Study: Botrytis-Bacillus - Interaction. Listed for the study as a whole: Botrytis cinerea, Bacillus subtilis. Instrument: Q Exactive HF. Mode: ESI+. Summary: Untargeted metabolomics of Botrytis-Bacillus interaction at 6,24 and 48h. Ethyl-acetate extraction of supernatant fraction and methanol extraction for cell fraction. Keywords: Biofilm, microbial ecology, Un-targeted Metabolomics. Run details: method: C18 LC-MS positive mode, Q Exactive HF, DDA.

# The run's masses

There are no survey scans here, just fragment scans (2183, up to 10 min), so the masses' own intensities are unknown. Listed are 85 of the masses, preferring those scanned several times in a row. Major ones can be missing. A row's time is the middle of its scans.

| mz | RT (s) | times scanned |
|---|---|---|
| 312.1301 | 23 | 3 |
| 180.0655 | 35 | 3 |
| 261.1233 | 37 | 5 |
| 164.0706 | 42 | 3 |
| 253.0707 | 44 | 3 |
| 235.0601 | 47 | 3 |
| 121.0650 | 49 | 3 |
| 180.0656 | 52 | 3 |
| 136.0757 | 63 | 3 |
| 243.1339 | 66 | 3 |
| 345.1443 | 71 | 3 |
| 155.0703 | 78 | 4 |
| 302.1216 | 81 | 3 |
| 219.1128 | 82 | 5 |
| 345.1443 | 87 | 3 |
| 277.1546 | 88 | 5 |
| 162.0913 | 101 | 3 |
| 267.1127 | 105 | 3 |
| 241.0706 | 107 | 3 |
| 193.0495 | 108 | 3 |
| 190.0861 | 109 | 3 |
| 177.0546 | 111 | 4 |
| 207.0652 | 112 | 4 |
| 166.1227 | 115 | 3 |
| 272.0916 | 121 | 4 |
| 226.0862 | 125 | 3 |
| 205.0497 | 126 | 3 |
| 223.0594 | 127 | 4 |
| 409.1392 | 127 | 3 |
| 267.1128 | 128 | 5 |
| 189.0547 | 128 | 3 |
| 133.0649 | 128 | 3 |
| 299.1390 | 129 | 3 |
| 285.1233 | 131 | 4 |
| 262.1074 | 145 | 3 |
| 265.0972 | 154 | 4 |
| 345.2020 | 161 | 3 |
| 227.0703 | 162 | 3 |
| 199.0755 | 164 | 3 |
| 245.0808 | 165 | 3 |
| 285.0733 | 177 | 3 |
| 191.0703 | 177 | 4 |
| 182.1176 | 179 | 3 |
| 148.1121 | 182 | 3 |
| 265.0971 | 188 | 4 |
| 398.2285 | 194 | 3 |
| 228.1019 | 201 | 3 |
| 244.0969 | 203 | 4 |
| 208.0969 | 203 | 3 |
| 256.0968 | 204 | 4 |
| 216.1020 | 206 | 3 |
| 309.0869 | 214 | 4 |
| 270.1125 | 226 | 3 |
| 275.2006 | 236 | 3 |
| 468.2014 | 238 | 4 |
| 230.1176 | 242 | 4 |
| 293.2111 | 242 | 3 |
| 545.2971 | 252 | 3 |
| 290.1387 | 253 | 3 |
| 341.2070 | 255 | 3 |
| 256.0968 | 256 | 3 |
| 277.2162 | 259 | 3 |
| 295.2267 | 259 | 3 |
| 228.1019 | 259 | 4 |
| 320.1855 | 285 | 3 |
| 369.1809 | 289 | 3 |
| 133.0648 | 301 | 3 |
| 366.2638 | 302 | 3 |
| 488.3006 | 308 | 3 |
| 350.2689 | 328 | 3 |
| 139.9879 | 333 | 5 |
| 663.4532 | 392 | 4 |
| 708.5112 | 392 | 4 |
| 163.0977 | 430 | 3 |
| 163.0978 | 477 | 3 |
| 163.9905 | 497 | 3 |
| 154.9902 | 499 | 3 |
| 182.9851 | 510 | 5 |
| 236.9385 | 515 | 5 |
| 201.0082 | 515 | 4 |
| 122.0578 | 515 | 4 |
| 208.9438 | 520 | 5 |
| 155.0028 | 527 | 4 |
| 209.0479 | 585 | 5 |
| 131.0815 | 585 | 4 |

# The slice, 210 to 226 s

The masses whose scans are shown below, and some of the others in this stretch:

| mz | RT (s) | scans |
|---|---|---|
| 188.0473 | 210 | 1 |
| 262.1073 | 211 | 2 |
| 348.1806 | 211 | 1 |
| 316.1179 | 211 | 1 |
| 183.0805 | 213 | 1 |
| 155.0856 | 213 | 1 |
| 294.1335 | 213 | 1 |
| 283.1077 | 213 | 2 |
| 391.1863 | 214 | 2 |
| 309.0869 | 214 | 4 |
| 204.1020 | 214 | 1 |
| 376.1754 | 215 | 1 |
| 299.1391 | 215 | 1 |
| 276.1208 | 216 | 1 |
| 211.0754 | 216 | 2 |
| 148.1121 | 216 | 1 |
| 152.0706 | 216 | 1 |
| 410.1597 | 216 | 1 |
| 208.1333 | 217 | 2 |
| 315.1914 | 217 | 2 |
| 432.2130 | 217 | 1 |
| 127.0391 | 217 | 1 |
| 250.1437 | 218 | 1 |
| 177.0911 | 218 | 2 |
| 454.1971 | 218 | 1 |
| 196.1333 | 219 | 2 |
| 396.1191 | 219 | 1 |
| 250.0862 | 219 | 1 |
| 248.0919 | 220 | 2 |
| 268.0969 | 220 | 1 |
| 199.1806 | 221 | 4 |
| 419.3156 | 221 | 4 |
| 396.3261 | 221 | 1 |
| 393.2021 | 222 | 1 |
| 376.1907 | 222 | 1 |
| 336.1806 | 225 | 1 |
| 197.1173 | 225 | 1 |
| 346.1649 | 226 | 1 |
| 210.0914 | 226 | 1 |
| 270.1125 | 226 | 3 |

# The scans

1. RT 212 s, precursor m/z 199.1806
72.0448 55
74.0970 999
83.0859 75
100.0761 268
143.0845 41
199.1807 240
C11H23N2O+; most likely C11H22N2O as [M+H]+. No structure assigned. (p = 0.96). Likely class: Organic carbonic acids and derivatives.
Candidates for C11H22N2O [M+H]+, with the chance of each:
- 3-cyclohexyl-1,1-diethylurea, CCN(CC)C(=O)NC1CCCCC1, p=0.20
- something else, p=0.80

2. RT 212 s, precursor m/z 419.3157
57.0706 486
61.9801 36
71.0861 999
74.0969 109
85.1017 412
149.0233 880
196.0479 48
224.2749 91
C26H43O4+; most likely C26H42O4 as [M+H]+. No structure assigned. (p = 0.97) Likely class: Benzene and substituted derivatives.

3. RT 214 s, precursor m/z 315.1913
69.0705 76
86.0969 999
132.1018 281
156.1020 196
C15H27N2O5+; most likely C15H26N2O5 as [M+H]+. No structure assigned. (p = 0.98)

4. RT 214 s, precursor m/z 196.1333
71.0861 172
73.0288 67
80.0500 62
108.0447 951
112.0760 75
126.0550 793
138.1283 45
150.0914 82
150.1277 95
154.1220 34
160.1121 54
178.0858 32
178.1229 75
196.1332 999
The ion is C11H18NO2+. (p = 1.00)

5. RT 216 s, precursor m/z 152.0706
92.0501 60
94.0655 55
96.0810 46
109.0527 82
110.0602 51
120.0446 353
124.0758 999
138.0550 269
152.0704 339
The ion is C8H10NO2+. (p = 1.00)

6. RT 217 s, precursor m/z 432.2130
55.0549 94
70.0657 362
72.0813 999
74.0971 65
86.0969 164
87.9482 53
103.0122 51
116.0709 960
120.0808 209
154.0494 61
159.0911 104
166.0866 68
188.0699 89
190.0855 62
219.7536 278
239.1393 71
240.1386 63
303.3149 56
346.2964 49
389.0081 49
Tentative composition C22H30N3O6+. (p = 0.51)

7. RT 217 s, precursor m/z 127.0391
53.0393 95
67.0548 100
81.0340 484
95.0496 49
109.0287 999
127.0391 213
The ion is C6H7O3+. (p = 1.00)

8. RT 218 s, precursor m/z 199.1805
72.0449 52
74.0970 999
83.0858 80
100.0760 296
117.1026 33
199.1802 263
C11H23N2O+; most likely C11H22N2O as [M+H]+. No structure assigned. (p = 0.96).
Candidates for C11H22N2O [M+H]+, with the chance of each:
- 3-cyclohexyl-1,1-diethylurea, CCN(CC)C(=O)NC1CCCCC1, p=0.20
- something else, p=0.80

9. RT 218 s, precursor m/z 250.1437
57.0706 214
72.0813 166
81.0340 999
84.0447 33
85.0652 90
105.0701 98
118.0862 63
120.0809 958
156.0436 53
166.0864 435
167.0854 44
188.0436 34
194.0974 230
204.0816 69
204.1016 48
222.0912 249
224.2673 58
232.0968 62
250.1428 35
The ion is C14H20NO3+. (p = 1.00)

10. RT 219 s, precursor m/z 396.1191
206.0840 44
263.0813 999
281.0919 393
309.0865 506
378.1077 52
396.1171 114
C20H18N3O6+; most likely C20H17N3O6 as [M+H]+. No structure assigned. (p = 0.94).
Candidates for C20H17N3O6 [M+H]+, with the chance of each:
- O=C(NC(CO)C(=O)O)c1cc2c([nH]c3ccccc32)c(-c2ccc(CO)o2)n1 (in silico), p=0.20
- something else, p=0.80

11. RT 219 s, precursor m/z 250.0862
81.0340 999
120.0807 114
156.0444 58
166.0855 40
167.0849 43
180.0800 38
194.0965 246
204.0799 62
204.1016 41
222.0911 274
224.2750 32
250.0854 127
The ion is C16H12NO2+. (p = 1.00)

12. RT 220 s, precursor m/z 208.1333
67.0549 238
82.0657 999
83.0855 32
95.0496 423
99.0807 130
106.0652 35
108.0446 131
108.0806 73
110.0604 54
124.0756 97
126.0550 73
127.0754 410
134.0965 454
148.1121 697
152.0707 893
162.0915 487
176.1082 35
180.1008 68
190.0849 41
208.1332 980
The ion is C12H18NO2+. (p = 0.99)

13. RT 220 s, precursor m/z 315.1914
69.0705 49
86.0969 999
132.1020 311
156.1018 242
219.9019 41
C15H27N2O5+; most likely C15H26N2O5 as [M+H]+. No structure assigned. (p = 0.98)

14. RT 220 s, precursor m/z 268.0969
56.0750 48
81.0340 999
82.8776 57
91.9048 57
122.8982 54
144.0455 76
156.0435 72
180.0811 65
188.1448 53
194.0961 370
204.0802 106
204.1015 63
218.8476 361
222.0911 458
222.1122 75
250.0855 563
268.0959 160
Neutral losses: CH2O2 to 222.0911, CH2O2 + H2O to 204.0802, C2H2O3 to 194.0961. The ion is C16H14NO3+. This scan alone may not settle the call. (p = 0.90)

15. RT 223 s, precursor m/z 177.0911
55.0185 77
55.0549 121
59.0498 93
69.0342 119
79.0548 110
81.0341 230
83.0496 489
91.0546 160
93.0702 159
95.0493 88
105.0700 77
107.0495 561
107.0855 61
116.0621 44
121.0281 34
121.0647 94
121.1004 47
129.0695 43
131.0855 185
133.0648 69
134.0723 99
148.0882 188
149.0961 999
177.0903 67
The ion is C11H13O2+. (p = 0.99)

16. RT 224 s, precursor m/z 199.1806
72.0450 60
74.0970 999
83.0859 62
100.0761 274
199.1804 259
C11H23N2O+; most likely C11H22N2O as [M+H]+. No structure assigned. (p = 0.96). Likely class: Organic carbonic acids and derivatives.
Candidates for C11H22N2O [M+H]+, with the chance of each:
- 3-cyclohexyl-1,1-diethylurea, CCN(CC)C(=O)NC1CCCCC1, p=0.20
- something else, p=0.80

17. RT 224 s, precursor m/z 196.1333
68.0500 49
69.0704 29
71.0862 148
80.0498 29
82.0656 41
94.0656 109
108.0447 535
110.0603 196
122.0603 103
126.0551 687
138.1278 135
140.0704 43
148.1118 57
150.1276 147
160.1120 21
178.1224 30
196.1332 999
The ion is C11H18NO2+. (p = 1.00)

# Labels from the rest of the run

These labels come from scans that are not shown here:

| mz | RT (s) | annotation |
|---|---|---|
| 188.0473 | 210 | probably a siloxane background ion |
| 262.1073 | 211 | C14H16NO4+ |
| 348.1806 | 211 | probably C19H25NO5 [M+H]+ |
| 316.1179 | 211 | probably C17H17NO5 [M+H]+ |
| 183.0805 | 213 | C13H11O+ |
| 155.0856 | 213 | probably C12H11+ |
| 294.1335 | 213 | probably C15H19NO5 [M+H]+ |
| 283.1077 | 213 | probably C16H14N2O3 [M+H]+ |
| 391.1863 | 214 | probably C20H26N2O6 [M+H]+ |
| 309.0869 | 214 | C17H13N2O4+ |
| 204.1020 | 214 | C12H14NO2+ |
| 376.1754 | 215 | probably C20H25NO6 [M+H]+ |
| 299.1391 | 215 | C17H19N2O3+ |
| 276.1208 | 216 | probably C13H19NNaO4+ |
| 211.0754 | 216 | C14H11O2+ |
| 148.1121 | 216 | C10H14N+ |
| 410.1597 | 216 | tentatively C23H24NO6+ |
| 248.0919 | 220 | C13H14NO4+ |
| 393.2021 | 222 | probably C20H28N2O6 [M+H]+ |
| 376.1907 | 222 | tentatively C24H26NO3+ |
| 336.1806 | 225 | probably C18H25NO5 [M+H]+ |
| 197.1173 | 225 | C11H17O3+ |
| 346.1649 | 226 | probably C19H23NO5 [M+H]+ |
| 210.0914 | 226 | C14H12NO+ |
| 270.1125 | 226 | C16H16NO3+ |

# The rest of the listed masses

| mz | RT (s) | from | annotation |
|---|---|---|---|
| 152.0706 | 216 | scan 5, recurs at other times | C8H10NO2+ (perhaps background, or a peak's tail) |
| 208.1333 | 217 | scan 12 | C12H18NO2+ |
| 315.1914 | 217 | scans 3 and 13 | probably C15H26N2O5 [M+H]+ |
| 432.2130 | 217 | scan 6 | tentatively C22H30N3O6+ |
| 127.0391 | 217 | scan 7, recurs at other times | C6H7O3+ (perhaps background, or a peak's tail) |
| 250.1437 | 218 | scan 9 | C14H20NO3+ |
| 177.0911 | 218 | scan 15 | C11H13O2+ |
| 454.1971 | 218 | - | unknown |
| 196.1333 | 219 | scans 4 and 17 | C11H18NO2+ |
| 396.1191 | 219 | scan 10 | probably C20H17N3O6 [M+H]+ |
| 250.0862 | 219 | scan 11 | C16H12NO2+ |
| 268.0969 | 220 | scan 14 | probably C16H14NO3+ |
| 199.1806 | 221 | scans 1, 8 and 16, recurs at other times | probably C11H22N2O [M+H]+ (perhaps background, or a peak's tail) |
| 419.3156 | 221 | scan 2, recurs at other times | probably C26H42O4 [M+H]+ (perhaps background, or a peak's tail) |
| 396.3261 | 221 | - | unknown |